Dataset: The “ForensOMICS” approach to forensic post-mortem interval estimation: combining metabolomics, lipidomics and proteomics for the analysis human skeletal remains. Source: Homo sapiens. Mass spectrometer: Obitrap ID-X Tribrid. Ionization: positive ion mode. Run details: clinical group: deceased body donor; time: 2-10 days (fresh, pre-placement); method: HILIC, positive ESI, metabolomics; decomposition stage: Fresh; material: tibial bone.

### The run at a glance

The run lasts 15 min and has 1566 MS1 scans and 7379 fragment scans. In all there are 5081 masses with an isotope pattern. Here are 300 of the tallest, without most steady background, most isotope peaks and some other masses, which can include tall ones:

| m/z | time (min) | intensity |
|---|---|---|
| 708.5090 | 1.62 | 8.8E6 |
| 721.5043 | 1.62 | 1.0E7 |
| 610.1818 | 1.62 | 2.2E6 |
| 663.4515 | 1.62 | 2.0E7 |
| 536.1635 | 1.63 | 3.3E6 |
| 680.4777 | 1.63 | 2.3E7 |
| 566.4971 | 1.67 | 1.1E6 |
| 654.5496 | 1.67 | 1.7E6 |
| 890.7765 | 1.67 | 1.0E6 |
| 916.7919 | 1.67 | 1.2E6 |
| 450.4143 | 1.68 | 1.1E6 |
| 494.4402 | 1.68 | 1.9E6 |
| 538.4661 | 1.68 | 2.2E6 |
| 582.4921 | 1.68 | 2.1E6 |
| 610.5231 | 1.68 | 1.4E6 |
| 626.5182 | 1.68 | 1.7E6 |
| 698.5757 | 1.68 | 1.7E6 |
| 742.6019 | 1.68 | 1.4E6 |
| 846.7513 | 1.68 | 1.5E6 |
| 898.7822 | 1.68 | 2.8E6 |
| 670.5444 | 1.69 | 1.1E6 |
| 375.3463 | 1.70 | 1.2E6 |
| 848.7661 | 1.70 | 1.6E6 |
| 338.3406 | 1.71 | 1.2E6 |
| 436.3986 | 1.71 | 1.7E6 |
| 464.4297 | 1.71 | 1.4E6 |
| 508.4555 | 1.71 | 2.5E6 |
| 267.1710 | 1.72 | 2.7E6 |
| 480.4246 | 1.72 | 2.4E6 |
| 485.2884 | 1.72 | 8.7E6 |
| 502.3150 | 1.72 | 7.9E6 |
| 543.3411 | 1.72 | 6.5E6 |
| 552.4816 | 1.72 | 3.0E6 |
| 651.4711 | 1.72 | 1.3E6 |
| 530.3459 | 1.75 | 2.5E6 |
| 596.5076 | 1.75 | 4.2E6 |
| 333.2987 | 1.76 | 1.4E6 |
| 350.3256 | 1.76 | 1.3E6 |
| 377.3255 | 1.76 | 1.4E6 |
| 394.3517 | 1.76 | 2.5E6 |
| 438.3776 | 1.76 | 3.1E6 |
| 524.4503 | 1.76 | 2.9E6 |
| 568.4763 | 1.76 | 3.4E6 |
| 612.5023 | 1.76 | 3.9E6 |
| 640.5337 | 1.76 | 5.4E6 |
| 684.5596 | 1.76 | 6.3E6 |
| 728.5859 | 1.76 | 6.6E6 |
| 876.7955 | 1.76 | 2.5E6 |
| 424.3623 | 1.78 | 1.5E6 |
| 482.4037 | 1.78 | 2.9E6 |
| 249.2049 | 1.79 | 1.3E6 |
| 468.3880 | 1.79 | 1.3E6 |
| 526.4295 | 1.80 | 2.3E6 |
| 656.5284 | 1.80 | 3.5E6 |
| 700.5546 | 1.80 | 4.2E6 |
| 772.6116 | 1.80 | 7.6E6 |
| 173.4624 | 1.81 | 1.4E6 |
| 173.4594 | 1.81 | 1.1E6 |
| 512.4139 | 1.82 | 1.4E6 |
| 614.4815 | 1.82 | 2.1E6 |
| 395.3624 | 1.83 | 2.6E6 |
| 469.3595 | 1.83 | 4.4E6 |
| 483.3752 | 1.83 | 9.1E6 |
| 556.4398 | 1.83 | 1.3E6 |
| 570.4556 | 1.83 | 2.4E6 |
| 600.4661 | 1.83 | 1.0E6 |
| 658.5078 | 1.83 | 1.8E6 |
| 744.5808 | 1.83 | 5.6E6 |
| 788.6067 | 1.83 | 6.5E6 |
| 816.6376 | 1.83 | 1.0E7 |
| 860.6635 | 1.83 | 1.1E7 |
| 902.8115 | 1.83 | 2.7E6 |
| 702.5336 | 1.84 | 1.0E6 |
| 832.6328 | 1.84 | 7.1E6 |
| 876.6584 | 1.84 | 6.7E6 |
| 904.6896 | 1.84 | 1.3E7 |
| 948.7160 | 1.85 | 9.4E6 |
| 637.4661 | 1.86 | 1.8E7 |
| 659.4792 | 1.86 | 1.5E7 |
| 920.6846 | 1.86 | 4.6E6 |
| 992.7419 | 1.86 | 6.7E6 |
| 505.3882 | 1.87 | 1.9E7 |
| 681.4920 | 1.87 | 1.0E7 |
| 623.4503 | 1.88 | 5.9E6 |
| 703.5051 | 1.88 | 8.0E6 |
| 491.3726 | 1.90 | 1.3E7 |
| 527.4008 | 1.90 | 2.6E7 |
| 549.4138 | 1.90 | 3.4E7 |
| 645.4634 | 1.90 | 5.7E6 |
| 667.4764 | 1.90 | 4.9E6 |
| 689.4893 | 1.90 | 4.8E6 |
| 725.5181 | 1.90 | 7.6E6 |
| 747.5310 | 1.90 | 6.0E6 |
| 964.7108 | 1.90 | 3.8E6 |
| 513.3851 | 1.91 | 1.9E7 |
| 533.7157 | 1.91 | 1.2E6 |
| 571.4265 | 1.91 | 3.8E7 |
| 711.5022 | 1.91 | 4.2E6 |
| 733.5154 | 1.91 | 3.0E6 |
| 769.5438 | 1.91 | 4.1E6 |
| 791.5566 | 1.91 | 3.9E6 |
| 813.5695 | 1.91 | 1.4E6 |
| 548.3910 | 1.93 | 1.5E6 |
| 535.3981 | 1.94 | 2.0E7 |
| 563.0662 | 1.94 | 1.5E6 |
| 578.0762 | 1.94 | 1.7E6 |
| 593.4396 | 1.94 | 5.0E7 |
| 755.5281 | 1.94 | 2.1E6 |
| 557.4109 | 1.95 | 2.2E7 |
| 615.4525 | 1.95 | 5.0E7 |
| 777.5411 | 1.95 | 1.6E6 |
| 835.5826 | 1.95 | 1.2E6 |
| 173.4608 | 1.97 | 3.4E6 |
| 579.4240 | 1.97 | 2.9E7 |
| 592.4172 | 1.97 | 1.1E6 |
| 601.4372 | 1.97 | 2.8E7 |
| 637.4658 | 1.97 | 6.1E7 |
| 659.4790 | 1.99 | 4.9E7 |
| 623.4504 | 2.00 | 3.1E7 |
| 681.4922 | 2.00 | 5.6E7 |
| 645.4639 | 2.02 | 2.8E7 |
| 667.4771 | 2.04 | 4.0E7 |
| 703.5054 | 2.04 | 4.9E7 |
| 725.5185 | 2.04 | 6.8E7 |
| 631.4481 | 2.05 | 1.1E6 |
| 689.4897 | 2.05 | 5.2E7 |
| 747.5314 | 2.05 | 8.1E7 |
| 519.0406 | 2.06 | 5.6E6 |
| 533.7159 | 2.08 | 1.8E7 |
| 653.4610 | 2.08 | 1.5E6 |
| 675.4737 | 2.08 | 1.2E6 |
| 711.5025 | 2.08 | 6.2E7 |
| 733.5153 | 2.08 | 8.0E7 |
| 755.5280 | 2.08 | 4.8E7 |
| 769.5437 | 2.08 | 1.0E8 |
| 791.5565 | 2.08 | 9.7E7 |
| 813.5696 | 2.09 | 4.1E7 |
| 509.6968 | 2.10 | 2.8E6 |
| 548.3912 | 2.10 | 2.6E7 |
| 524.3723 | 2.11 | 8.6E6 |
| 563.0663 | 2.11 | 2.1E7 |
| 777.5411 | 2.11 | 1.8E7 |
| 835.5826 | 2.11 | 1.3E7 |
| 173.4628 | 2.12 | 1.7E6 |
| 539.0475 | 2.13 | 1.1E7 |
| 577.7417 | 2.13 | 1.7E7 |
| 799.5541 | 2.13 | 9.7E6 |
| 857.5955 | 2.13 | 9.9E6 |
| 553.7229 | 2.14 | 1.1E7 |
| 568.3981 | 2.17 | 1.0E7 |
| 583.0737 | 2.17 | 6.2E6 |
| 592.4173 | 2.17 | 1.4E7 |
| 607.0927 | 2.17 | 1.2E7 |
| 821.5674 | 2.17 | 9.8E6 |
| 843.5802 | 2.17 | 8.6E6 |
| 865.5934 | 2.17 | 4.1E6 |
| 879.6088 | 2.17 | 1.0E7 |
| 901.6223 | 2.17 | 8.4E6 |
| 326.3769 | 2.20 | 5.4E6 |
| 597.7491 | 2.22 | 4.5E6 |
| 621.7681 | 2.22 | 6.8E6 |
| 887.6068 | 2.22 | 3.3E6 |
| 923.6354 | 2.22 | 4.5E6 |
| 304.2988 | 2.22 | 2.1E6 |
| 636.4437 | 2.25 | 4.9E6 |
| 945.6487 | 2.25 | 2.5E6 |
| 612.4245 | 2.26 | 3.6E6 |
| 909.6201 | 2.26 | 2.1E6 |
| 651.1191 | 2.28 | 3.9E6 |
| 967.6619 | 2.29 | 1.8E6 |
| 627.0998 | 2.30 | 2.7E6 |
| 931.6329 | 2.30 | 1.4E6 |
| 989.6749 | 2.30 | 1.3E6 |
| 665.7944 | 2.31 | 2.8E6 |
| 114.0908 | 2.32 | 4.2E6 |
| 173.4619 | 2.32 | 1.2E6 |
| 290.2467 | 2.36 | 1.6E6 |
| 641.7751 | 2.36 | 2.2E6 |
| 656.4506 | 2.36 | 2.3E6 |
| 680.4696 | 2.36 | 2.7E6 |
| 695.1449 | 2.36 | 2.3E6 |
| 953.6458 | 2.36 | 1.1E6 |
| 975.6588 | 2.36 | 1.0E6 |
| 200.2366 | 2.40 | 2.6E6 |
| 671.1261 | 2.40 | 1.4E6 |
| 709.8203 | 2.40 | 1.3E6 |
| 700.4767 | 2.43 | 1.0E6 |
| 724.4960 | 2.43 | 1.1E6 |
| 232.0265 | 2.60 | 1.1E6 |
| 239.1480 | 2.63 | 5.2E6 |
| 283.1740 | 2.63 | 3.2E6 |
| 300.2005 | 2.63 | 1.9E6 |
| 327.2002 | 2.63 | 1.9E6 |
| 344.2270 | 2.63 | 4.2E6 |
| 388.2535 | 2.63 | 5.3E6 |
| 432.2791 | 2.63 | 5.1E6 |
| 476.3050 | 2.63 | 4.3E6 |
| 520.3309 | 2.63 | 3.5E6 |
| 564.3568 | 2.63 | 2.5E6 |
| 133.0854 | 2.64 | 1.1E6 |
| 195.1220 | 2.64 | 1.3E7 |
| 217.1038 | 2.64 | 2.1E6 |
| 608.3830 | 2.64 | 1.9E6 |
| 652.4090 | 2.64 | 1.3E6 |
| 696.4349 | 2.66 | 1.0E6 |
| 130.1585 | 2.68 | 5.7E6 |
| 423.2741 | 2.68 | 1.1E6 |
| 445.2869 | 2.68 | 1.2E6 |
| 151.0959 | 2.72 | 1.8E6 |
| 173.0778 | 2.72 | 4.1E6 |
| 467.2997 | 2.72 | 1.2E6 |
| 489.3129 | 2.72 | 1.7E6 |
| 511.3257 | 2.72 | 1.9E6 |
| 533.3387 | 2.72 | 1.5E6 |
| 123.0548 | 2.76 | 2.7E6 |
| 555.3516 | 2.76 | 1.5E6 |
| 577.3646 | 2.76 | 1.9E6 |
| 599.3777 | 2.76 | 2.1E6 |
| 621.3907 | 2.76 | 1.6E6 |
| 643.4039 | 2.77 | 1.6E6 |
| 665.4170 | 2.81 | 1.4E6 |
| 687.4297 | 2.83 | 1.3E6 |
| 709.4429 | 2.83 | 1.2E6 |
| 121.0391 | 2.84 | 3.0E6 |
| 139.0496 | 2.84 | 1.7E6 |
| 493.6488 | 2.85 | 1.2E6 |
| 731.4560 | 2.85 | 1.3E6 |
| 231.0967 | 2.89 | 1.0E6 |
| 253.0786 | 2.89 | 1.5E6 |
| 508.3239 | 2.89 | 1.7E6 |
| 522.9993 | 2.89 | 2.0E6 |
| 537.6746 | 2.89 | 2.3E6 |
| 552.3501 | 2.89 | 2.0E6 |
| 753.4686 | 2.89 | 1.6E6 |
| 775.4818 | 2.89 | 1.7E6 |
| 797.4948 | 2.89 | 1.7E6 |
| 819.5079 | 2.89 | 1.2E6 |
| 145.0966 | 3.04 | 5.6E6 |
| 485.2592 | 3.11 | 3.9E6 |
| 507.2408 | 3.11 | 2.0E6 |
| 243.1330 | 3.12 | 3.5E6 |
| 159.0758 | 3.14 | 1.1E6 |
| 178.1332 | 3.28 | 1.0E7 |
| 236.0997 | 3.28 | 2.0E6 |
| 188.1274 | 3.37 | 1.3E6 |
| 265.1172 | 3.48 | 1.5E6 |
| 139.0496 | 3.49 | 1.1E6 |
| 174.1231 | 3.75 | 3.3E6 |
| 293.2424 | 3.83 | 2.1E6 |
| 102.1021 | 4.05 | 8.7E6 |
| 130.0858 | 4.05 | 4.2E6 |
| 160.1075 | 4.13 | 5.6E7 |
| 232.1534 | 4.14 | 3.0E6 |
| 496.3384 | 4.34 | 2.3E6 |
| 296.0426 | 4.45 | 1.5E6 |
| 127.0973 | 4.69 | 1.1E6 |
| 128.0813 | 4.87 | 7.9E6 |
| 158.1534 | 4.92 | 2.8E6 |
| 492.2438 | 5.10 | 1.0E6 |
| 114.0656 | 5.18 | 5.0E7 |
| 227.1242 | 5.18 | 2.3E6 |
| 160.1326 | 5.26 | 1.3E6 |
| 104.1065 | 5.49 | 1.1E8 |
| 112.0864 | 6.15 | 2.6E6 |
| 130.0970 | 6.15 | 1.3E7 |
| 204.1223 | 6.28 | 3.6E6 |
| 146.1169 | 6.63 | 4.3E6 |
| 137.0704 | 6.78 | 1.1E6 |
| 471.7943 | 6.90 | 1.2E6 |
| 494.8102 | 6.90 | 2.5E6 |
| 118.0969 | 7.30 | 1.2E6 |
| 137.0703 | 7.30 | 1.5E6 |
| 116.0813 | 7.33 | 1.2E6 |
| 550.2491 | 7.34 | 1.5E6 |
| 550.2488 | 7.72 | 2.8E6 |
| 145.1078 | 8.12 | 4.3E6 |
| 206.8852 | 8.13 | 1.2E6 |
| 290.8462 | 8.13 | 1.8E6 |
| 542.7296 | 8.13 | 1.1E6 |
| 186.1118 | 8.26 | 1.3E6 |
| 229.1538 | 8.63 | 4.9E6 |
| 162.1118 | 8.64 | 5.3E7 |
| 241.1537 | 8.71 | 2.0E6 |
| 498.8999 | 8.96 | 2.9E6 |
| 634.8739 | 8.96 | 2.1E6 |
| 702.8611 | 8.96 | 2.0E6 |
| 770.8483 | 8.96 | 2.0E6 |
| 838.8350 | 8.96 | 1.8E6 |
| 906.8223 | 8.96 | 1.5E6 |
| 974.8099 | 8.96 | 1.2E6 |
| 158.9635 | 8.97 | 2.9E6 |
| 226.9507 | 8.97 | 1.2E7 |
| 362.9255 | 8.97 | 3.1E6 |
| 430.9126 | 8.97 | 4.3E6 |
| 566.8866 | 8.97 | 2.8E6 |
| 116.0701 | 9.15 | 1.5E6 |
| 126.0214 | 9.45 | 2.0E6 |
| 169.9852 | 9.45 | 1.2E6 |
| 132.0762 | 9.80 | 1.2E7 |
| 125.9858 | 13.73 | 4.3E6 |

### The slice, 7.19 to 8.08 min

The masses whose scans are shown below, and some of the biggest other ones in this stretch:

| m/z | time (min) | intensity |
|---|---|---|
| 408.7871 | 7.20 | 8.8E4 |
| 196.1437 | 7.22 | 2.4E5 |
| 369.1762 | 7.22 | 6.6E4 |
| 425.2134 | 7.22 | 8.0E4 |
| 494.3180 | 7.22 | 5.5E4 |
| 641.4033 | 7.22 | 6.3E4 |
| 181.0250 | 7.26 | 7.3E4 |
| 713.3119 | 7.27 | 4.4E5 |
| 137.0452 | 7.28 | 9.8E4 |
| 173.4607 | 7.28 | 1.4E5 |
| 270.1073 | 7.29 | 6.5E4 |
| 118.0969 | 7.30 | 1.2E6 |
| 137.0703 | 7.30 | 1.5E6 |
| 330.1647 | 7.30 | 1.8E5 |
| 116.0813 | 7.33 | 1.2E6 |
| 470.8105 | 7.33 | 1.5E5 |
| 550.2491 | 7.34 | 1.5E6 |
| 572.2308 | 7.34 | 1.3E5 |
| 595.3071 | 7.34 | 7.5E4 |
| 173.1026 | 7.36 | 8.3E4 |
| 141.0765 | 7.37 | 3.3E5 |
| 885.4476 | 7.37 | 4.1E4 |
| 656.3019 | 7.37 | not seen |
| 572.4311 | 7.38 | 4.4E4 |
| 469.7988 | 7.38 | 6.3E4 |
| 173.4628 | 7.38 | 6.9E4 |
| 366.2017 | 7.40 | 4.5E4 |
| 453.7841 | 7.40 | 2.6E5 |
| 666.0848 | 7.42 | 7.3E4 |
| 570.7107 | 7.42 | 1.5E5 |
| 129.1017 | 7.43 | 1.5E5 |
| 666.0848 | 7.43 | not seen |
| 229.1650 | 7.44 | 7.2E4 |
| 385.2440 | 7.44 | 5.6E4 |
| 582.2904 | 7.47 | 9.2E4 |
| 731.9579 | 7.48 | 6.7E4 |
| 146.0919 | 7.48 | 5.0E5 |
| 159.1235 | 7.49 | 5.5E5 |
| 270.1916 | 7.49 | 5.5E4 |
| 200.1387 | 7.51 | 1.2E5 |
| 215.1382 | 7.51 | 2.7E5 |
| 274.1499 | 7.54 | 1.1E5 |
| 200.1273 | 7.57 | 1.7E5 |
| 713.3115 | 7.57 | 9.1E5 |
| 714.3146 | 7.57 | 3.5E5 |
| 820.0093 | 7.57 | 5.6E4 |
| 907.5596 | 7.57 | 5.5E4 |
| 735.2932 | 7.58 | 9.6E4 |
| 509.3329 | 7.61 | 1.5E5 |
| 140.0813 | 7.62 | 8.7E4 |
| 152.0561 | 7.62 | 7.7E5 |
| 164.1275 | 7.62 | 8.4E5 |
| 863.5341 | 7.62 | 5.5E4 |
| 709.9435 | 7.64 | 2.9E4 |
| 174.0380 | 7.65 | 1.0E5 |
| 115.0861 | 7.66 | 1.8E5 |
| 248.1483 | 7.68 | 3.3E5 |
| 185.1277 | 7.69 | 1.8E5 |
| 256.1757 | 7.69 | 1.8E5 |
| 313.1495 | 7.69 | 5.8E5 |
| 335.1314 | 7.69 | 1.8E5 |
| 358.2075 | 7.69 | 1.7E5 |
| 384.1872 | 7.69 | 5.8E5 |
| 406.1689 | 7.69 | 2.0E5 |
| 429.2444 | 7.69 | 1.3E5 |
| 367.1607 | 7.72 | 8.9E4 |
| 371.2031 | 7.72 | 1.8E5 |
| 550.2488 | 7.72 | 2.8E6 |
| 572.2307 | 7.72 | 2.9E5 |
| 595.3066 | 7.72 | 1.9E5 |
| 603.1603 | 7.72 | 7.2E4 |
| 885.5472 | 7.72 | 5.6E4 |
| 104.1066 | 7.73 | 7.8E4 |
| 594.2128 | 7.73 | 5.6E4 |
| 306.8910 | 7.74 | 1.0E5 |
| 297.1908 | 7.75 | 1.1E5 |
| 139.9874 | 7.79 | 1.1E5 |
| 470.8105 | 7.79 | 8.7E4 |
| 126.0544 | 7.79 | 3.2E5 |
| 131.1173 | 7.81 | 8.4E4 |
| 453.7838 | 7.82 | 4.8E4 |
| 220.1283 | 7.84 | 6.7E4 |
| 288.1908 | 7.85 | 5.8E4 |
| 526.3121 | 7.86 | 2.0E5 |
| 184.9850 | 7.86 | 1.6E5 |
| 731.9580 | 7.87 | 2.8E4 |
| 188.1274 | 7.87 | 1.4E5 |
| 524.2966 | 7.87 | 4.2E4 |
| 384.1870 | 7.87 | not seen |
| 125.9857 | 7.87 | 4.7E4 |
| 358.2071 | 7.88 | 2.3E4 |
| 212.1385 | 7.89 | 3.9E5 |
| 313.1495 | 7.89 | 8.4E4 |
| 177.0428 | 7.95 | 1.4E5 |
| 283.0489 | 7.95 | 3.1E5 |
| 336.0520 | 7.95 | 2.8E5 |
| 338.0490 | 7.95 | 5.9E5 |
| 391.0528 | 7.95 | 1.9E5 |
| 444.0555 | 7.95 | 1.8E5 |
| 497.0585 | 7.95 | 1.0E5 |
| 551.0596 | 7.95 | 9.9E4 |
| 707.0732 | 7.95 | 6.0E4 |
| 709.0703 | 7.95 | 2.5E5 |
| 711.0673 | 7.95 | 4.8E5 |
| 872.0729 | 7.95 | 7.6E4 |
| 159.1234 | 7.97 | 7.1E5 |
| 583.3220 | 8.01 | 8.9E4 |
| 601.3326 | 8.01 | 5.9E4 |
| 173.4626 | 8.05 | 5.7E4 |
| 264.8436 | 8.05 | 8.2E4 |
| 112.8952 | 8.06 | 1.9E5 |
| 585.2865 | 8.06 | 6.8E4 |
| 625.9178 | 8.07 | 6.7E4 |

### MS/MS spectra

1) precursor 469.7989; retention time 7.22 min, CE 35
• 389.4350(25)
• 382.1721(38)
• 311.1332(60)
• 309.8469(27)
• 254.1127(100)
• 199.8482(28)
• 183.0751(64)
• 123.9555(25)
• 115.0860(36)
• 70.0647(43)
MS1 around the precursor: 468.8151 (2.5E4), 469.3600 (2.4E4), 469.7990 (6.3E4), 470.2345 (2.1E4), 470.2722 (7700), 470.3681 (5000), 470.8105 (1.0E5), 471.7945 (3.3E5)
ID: Reads as inorganic or metal-containing ion. This scan alone may not settle the call. (p = 0.78) The spectrum may be mixed.

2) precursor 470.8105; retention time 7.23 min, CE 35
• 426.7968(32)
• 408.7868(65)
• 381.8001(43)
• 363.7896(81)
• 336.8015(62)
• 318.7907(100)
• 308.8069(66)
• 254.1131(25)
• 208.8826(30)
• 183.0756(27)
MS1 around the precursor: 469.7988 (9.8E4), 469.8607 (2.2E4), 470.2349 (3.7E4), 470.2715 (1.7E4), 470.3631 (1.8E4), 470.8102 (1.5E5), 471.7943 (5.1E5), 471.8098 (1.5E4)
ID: Reads as inorganic or metal-containing ion. (p = 0.80)

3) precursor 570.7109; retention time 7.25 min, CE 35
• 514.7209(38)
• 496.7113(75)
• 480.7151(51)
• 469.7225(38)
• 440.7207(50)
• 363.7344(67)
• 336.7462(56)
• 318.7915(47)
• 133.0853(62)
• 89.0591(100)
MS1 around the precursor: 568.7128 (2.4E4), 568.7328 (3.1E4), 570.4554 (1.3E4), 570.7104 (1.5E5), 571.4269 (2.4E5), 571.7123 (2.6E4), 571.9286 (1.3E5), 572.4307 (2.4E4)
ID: Reads as inorganic or metal-containing ion. This scan alone may not settle the call. (p = 0.78)

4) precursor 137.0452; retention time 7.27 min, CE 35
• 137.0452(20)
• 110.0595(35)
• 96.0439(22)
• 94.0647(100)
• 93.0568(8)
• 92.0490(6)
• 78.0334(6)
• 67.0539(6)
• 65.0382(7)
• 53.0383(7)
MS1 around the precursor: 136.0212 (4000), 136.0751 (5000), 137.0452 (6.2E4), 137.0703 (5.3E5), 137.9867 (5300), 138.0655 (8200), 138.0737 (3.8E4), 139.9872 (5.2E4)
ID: Likely formula C5H4N4O ([M+H]+, ion C5H5N4O+). The spectrum may be mixed.

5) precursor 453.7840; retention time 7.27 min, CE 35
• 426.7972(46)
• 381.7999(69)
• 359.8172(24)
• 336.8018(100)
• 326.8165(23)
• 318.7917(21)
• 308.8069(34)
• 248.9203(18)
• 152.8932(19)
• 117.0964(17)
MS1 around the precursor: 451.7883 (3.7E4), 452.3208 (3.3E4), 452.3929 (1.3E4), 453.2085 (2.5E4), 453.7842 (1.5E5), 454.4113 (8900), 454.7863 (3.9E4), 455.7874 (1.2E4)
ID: Reads as inorganic or metal-containing ion. (p = 0.80)

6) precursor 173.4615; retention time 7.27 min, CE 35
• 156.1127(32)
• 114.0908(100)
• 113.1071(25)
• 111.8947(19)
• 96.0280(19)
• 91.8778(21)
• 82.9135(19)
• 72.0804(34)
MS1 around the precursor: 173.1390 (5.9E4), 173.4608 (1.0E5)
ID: No annotation.

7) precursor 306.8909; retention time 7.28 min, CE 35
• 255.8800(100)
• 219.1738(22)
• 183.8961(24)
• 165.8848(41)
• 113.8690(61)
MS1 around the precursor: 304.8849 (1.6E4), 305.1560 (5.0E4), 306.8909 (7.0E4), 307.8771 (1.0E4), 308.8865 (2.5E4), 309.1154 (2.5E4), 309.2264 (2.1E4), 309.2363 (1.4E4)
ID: Reads as inorganic or metal-containing ion. (p = 0.80)

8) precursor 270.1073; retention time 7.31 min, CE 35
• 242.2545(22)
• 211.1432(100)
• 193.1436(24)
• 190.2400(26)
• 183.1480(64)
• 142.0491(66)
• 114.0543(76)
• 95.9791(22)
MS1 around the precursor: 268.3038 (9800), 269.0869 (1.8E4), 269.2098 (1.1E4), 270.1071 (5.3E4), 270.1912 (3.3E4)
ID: Composition C11H16N3O5+; not identified further. This scan alone may not settle the call. Much of the strong signal is not assigned to this ion.

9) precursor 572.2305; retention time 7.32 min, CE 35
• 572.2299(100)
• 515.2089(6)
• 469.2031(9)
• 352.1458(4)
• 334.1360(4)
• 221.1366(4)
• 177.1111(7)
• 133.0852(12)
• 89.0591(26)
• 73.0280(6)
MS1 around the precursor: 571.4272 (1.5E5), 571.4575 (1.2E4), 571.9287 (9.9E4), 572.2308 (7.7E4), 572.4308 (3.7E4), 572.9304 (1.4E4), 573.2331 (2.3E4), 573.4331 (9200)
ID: Likely formula C25H35N5O9 ([M+Na]+, ion C25H35N5NaO9+). This scan alone may not settle the call. (p = 0.84) The spectrum may be mixed.

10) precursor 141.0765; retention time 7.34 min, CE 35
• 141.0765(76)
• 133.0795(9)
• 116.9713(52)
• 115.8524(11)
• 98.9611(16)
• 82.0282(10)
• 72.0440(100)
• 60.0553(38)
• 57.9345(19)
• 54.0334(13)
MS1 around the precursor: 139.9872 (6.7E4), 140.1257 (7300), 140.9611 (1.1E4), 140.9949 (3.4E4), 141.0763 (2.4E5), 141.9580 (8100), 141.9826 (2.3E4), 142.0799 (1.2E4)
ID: Ion formula probably C5H9N4O+. (p = 0.68)

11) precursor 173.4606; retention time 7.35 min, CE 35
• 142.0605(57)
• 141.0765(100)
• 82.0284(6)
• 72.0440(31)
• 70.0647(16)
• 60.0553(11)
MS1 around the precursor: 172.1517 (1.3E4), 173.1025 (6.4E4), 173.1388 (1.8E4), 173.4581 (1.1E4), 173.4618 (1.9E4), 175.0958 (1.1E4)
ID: Not annotated. The spectrum may be mixed.

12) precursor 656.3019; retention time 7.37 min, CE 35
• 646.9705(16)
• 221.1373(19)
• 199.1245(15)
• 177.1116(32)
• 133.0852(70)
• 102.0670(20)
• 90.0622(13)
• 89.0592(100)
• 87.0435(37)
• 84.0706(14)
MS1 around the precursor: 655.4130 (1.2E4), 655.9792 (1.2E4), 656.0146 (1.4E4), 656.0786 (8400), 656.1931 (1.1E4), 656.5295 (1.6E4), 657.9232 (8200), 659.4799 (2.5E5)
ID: No confident match or formula.

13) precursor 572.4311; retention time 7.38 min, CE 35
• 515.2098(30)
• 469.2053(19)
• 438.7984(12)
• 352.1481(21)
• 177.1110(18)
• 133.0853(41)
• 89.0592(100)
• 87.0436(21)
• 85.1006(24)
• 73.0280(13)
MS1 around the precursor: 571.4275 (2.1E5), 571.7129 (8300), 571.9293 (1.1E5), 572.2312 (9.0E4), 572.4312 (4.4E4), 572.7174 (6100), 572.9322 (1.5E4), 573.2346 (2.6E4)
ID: Unknown. The spectrum may be mixed.

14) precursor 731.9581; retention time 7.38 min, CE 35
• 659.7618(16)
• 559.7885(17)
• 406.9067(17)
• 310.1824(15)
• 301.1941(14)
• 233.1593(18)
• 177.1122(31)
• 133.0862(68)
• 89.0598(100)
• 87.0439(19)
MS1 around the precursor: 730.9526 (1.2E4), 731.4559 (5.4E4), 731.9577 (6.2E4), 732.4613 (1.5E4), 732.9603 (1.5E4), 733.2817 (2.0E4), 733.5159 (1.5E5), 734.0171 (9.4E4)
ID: No confident match or formula. The spectrum may be mixed.

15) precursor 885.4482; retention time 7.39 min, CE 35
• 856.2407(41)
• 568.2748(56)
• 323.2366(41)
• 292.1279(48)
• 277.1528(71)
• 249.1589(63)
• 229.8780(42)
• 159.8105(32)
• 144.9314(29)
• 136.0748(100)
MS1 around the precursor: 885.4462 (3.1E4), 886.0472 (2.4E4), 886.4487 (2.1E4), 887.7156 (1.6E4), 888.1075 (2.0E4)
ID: No annotation.

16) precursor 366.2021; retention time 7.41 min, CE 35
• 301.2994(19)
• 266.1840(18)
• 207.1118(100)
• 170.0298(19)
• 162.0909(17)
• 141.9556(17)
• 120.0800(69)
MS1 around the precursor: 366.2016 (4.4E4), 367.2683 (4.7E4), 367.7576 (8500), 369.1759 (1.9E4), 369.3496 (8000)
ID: Likely formula C18H27N3O5 ([M+H]+, ion C18H28N3O5+). (p = 0.93).
Candidates for C18H27N3O5 [M+H]+, with the chance of each:
Ser-Phe-Ile, CCC(C)C(NC(=O)C(Cc1ccccc1)NC(=O)C(N)CO)C(=O)O, p=10%
Ser-Phe-Leu, CC(C)CC(NC(=O)C(Cc1ccccc1)NC(=O)C(N)CO)C(=O)O, p=9%
none of these, p=81%

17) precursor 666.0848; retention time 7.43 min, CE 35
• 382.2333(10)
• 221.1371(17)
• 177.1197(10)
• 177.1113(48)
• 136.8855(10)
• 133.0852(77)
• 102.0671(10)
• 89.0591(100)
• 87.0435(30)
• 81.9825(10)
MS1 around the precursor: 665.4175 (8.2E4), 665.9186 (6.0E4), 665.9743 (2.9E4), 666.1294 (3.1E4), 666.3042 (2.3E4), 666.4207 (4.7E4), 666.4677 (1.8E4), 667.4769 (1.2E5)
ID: Unassigned.

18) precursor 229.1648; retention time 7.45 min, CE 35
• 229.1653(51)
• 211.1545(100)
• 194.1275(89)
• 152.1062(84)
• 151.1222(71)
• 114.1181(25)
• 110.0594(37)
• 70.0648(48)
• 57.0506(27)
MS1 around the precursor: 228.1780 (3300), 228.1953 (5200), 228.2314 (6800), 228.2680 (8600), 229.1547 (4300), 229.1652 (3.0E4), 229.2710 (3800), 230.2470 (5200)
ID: Fragments: 211.1545 C10H19N4O+, 194.1275 C10H16N3O+, 152.1062 C9H14NO+, 151.1222 C9H15N2+, 110.0594 C6H8NO+, 70.0648 C4H8N+. Composition C10H21N4O2+; not identified further. (p = 0.98)

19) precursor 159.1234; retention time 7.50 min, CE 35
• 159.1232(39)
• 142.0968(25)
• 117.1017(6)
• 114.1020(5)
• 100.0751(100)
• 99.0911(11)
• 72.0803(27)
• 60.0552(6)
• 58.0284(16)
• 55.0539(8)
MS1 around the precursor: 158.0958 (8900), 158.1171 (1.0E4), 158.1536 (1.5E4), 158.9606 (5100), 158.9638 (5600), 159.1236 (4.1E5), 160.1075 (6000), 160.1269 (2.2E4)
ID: Assigned ions: 142.0968 C6H12N3O+, 117.1017 C5H13N2O+, 100.0751 C5H10NO+, 99.0911 C5H11N2+, 72.0803 C4H10N+, 58.0284 C2H4NO+. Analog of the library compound (C=CC(=O)NCCCCN=C(N)N); mass difference -26.0157, -C2H2. (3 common, 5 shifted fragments) Formula C6H14N4O, [M+H]+. Likely change: C2H2 fewer. Treat the relationship as a lead only.

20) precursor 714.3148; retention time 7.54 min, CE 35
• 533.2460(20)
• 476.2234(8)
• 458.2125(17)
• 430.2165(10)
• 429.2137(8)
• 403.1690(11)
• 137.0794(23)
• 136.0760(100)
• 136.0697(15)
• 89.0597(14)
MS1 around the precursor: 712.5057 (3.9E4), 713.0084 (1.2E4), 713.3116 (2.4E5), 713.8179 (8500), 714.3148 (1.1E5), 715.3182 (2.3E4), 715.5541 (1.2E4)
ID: C36H41FN9O6+ fits the precursor's mass; [M+H]+ of C36H40FN9O6. Structure not assigned.

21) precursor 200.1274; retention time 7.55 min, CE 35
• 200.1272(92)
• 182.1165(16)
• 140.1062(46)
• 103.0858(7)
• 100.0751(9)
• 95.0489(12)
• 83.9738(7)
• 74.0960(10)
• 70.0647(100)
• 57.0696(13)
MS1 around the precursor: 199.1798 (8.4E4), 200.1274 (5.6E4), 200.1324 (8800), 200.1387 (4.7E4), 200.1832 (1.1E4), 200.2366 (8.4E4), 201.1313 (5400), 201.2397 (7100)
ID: Composition C10H18NO3+; not identified further. (p = 1.00)

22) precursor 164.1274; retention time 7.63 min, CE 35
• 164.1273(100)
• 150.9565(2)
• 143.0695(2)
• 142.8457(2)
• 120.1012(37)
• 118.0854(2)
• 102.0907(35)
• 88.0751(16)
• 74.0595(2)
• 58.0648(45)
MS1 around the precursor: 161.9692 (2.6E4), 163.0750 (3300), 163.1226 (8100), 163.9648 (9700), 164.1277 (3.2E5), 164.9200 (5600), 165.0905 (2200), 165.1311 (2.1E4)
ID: Composition C7H18NO3+; not identified further. (p = 1.00)

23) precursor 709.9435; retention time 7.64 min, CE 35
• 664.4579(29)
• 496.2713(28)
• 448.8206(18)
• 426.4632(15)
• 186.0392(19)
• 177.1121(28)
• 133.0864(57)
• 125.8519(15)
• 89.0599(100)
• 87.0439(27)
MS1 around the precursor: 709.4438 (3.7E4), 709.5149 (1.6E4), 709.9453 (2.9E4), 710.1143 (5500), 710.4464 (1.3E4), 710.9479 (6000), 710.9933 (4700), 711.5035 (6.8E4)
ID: No annotation. The spectrum may be mixed.

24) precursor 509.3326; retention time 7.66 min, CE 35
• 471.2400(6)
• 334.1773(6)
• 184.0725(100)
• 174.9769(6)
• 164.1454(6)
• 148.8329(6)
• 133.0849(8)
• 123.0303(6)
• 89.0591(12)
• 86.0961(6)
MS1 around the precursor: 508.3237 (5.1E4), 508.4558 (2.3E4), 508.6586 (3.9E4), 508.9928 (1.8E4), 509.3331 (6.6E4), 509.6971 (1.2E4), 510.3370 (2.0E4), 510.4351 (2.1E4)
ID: [M+H]+ of C24H49N2O7P; a weak lead is CCCCCCCCCCCCCCCC(=O)NC(COP(=O)([O-])OCC[N+](C)(C)C)C(=O)O or something close to it. (p = 0.54)

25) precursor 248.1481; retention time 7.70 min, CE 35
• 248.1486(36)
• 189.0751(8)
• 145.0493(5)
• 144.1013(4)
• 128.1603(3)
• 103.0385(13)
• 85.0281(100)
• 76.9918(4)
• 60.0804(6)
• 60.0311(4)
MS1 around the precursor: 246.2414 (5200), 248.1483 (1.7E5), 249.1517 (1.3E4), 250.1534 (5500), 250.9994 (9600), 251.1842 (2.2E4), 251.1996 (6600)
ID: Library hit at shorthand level: CAR 4:0;O | C11H21NO5 | [M+H]+. The places of the oxygens and of any double bond are not determined.

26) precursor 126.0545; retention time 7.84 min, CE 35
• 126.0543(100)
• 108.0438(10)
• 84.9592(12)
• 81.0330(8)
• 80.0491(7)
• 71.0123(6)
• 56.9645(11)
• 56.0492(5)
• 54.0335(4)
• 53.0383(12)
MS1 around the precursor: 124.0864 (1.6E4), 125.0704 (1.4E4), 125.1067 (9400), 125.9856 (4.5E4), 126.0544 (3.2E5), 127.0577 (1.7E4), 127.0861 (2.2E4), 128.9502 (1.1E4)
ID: Likely formula C6H7NO2 ([M+H]+, ion C6H8NO2+). (p = 0.79).
Candidates for C6H7NO2 [M+H]+, with the chance of each:
7-methyl-4H-1,4-oxazepin-5-one, CC1=CC(=O)NC=CO1, p=9%
2-methyl-4H-1,4-oxazepin-5-one, CC1=CNC(=O)C=CO1, p=6%
Cc1occc(=O)c1N (in silico), p=4%
2-methyl-1,4-oxazepin-6-ol, CC1=CN=CC(O)=CO1, p=3%
Cc1c(N)occc1=O (in silico), p=3%
none of these, p=75%

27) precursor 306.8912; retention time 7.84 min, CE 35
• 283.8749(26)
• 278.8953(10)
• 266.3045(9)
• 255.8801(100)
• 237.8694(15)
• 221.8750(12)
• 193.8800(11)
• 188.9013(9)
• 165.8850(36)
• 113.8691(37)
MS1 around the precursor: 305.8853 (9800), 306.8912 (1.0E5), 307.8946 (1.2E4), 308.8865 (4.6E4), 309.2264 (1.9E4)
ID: Reads as inorganic or metal-containing ion. (p = 0.80)

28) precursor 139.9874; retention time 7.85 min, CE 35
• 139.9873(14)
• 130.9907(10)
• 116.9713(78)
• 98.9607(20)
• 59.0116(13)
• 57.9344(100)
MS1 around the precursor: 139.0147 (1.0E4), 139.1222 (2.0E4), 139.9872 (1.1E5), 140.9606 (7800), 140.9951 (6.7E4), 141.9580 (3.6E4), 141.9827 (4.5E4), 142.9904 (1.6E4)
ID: Reads as inorganic or metal-containing ion. (p = 0.80)

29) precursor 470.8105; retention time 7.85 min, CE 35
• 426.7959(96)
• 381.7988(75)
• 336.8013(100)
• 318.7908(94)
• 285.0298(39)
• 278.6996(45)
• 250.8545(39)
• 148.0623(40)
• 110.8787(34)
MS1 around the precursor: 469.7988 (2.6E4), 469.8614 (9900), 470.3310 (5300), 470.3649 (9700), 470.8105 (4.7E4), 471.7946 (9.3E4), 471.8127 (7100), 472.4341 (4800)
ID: Reads as inorganic or metal-containing ion. (p = 0.65)

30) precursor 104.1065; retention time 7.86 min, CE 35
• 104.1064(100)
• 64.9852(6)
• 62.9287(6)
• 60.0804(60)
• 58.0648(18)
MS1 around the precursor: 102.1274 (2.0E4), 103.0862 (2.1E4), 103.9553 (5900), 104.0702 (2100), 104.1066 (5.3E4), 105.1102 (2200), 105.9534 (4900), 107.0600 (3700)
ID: Fragments: 60.0804 C3H10N+, 58.0648 C3H8N+. [M]+ of C5H14NO; best candidate, uncertain: Choline, C[N+](C)(C)CCO. (p = 0.57).
Candidates for C5H14NO [M]+, with the chance of each:
Choline, C[N+](C)(C)CCO, p=57%
none of these, p=43%

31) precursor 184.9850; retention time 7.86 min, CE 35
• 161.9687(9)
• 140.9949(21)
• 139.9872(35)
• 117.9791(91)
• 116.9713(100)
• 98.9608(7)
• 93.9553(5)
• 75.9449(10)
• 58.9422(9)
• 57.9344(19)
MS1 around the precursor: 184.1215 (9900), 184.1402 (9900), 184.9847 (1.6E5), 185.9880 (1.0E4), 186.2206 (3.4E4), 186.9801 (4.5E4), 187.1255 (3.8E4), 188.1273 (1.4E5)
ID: Reads as inorganic or metal-containing ion. (p = 0.80)

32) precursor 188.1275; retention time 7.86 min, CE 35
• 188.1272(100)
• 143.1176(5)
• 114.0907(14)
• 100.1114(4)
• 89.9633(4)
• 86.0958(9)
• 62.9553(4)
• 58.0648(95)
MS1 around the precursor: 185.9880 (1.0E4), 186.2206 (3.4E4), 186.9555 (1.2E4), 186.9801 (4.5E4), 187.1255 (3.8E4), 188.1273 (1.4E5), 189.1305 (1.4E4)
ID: Fragment formulas: 114.0907 C6H12NO+, 58.0648 C3H8N+. Composition C9H18NO3+; not identified further. (p = 0.99).
Candidates for C9H18NO3 [M]+, with the chance of each:
(4,4-dimethylmorpholin-4-ium-2-yl) propanoate, CCC(=O)OC1C[N+](C)(C)CCO1, p=22%
none of these, p=78%

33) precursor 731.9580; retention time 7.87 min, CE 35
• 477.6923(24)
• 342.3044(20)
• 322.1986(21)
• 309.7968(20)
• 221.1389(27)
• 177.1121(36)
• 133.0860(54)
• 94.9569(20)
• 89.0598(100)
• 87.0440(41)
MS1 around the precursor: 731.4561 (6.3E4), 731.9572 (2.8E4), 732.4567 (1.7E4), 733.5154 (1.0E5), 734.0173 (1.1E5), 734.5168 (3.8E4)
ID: Not annotated. The spectrum may be mixed.

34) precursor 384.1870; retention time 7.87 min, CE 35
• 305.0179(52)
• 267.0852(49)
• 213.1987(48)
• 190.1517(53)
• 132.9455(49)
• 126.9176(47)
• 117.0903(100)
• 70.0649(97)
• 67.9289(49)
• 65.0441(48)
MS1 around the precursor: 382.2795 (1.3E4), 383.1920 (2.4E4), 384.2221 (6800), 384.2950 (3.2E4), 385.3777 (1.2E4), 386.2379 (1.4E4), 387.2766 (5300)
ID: Ion formula probably C16H26N5O6+. This scan alone may not settle the call. Much of the strong signal is not assigned to this ion.

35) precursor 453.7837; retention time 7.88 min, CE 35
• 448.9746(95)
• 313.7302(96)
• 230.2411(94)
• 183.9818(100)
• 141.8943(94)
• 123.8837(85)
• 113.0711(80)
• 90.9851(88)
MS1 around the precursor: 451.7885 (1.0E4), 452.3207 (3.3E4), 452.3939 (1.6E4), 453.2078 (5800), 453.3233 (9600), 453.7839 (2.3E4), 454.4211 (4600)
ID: Reads as inorganic or metal-containing ion. (p = 0.65)

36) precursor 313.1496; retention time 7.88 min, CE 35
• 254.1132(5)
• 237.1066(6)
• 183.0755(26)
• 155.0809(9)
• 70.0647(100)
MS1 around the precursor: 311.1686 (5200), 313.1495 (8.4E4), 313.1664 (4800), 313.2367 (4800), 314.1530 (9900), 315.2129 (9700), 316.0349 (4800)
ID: Assigned product ions: 183.0755 C8H11N2O3+, 155.0809 C7H11N2O2+, 70.0647 C4H8N+. Likely formula C13H20N4O5 ([M+H]+, ion C13H21N4O5+). (p = 0.86)

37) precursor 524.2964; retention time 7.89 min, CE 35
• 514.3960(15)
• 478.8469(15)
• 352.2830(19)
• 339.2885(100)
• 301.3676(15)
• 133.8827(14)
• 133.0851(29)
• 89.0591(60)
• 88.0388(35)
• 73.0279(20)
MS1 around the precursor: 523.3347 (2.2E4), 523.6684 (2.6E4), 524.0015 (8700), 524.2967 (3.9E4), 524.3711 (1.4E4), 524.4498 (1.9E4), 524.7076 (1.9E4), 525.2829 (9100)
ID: Probably LPS 18:1, C24H46NO9P, as [M+H]+. (p = 0.77) The spectrum may be mixed.

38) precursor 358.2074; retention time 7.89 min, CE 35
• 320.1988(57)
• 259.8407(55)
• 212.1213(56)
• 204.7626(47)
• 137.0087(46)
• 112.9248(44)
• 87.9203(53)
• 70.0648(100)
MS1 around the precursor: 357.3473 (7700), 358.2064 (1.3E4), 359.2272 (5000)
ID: Ion formula probably C15H28N5O5+. This scan alone may not settle the call. Much of the strong signal is not assigned to this ion.

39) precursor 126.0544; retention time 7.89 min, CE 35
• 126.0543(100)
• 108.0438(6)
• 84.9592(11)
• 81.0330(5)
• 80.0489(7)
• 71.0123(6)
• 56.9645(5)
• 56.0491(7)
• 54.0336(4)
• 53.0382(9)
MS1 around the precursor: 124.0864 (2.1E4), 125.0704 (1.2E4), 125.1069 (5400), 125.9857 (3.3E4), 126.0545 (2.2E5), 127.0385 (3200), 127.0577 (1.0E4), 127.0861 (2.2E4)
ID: Fragments: 108.0438 C6H6NO+, 81.0330 C5H5O+, 80.0489 C5H6N+, 71.0123 C3H3O2+, 56.0491 C3H6N+, 53.0382 C4H5+. Likely formula C6H7NO2 ([M+H]+, ion C6H8NO2+). (p = 0.79).
Candidates for C6H7NO2 [M+H]+, with the chance of each:
7-methyl-4H-1,4-oxazepin-5-one, CC1=CC(=O)NC=CO1, p=9%
2-methyl-4H-1,4-oxazepin-5-one, CC1=CNC(=O)C=CO1, p=6%
Cc1occc(=O)c1N (in silico), p=4%
2-methyl-1,4-oxazepin-6-ol, CC1=CN=CC(O)=CO1, p=3%
Cc1c(N)occc1=O (in silico), p=3%
none of these, p=75%

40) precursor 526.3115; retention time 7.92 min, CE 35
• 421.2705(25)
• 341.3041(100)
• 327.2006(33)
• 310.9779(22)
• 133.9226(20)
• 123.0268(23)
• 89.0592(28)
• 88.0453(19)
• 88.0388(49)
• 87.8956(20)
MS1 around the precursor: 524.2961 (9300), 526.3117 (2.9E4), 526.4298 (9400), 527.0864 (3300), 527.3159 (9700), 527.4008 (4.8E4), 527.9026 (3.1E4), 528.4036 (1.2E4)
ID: Fragment formulas: 341.3041 C21H41O3+, 88.0388 C3H6NO2+. Probably LPS 18:0, C24H48NO9P, as [M+H]+. (p = 0.73)

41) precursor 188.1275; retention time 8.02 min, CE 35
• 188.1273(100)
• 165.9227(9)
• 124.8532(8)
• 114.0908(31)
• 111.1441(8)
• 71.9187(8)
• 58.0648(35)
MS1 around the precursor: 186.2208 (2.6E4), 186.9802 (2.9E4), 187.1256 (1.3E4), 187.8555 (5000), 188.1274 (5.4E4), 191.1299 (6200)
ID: Composition C9H18NO3+; not identified further. (p = 0.90)

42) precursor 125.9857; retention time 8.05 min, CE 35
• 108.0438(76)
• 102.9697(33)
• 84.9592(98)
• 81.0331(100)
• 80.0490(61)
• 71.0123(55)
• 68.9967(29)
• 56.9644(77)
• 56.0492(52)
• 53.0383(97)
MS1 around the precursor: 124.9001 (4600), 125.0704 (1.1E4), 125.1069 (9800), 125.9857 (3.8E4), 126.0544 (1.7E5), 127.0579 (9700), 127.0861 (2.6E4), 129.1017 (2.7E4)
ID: No confident match or formula. The spectrum may be mixed.

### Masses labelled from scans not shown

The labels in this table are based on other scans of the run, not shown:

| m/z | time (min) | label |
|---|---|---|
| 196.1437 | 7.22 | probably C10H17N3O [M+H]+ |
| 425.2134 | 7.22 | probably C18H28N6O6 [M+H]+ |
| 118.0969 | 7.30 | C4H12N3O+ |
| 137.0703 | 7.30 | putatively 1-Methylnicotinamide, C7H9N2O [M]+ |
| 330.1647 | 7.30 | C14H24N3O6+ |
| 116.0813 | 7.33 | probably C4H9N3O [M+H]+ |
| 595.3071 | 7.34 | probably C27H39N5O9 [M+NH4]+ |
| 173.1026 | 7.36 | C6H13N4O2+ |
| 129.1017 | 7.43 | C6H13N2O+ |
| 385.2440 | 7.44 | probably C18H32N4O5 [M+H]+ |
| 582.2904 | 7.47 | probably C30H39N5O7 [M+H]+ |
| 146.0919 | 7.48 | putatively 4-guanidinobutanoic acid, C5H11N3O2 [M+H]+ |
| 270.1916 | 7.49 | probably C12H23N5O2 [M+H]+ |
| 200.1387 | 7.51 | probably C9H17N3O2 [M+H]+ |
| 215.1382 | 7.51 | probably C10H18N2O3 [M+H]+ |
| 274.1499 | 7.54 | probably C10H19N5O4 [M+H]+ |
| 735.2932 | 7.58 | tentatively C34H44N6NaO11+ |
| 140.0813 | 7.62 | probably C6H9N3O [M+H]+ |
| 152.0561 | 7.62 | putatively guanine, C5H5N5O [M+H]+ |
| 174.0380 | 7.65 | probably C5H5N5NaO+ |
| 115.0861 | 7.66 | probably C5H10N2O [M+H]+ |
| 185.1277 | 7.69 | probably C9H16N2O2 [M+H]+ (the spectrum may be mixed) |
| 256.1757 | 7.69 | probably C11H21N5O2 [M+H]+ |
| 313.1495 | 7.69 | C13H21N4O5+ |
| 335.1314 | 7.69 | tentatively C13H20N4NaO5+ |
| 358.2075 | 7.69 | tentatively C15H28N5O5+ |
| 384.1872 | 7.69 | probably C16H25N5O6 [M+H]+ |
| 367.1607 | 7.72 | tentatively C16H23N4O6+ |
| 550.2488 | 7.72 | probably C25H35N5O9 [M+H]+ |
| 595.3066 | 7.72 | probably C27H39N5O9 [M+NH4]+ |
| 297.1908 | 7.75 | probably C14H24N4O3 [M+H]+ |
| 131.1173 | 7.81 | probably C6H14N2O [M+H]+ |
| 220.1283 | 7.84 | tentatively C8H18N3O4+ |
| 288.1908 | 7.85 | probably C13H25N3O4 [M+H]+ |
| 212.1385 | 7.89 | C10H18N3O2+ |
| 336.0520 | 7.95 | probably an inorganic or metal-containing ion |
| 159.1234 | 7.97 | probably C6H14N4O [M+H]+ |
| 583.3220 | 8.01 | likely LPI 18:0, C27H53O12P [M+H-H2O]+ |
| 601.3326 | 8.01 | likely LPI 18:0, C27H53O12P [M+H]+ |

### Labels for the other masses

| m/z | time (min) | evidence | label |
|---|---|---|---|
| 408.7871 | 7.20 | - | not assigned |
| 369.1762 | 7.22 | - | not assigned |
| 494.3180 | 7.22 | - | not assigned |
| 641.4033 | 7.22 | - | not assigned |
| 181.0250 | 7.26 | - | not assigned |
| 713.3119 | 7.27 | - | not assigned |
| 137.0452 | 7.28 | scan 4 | probably C5H4N4O [M+H]+ (the spectrum may be mixed) |
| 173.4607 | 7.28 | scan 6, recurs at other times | not assigned (perhaps background, or a peak's tail) |
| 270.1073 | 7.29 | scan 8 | probably C11H16N3O5+ (the spectrum may be mixed) |
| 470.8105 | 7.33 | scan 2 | probably an inorganic or metal-containing ion |
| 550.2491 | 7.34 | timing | probably [M+H]+ of the molecule that gives 572.2308 (C25H35N5O9) |
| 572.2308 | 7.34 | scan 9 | probably C25H35N5O9 [M+Na]+ (the spectrum may be mixed) |
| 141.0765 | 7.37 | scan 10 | tentatively C5H9N4O+ |
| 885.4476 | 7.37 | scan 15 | not assigned |
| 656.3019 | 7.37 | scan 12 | not assigned |
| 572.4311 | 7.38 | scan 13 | not assigned |
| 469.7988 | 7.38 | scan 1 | probably an inorganic or metal-containing ion |
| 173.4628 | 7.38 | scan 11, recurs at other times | not assigned (perhaps background, or a peak's tail) |
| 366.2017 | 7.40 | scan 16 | probably C18H27N3O5 [M+H]+ |
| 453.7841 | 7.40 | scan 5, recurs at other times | probably an inorganic or metal-containing ion (perhaps background, or a peak's tail) |
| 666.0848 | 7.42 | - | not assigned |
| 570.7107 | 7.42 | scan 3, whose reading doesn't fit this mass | not assigned |
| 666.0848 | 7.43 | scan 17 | not assigned |
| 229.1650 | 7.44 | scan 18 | C10H21N4O2+ |
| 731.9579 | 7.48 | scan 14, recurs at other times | not assigned (perhaps background, or a peak's tail) |
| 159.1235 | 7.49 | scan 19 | probably C6H14N4O [M+H]+ |
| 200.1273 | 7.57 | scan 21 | C10H18NO3+ |
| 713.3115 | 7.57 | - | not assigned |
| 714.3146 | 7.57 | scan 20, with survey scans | probably an isotope peak of 713.3115, and not the ion that its scan alone suggests |
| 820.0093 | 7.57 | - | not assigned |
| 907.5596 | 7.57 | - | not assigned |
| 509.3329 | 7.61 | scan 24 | tentatively CCCCCCCCCCCCCCCC(=O)NC(COP(=O)([O-])OCC[N+](C)(C)C)C(=O)O or an isomer, C24H49N2O7P [M+H]+ |
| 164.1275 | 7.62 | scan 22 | C7H18NO3+ |
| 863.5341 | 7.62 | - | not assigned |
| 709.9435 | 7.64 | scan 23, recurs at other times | not assigned (perhaps background, or a peak's tail) |
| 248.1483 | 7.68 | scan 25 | putatively CAR 4:0;O, C11H21NO5 [M+H]+ |
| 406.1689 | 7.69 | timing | probably [M+Na]+ of the molecule that gives 384.1872 (C16H25N5O6) |
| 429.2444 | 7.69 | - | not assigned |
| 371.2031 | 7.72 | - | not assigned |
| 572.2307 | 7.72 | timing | probably [M+Na]+ of the molecule that gives 550.2488 (C25H35N5O9) |
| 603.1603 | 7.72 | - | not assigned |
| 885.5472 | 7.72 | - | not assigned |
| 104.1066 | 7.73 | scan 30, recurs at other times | tentatively Choline, C5H14NO [M]+ (perhaps background, or a peak's tail) |
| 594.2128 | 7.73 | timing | probably [M+2Na-H]+ of the molecule that gives 550.2488 (C25H35N5O9) |
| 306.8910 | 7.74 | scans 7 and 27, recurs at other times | probably an inorganic or metal-containing ion (perhaps background, or a peak's tail) |
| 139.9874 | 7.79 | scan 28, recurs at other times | probably an inorganic or metal-containing ion (perhaps background, or a peak's tail) |
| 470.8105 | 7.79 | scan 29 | probably an inorganic or metal-containing ion |
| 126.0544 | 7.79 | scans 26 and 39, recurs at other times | probably C6H7NO2 [M+H]+ (perhaps background, or a peak's tail) |
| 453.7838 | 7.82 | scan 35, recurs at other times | probably an inorganic or metal-containing ion (perhaps background, or a peak's tail) |
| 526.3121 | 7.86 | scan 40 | likely LPS 18:0, C24H48NO9P [M+H]+ |
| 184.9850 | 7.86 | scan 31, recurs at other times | probably an inorganic or metal-containing ion (perhaps background, or a peak's tail) |
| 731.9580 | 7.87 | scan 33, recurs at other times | not assigned (perhaps background, or a peak's tail) |
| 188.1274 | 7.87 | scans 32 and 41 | C9H18NO3+ |
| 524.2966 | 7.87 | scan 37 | likely LPS 18:1, C24H46NO9P [M+H]+ (the spectrum may be mixed) |
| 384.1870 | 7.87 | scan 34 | tentatively C16H26N5O6+ (the spectrum may be mixed) (not in the survey scan, so doubtful) |
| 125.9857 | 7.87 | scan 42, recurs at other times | not assigned (perhaps background, or a peak's tail) |
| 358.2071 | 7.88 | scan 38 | tentatively C15H28N5O5+ (the spectrum may be mixed) |
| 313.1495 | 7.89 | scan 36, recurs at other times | probably C13H20N4O5 [M+H]+ (perhaps background, or a peak's tail) |
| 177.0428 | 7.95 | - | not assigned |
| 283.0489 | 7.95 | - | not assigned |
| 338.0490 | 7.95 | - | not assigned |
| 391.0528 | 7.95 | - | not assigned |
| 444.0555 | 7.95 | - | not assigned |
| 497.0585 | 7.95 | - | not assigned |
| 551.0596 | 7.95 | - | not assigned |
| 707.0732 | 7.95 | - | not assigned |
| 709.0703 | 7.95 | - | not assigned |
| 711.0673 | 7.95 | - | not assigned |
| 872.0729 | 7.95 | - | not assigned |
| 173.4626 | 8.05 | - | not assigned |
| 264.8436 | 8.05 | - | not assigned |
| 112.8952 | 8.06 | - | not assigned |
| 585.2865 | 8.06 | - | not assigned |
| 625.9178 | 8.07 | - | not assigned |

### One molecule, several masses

- At 7.34 min, 2 masses probably come from one molecule, C25H35N5O9: 572.2308 [M+Na]+ and 550.2491 [M+H]+.
- At 7.69 min, 2 masses probably come from one molecule, C16H25N5O6: 384.1872 [M+H]+ and 406.1689 [M+Na]+.
- At 7.72 min, 3 masses probably come from one molecule, C25H35N5O9: 550.2488 [M+H]+, 572.2307 [M+Na]+ and 594.2128 [M+2Na-H]+.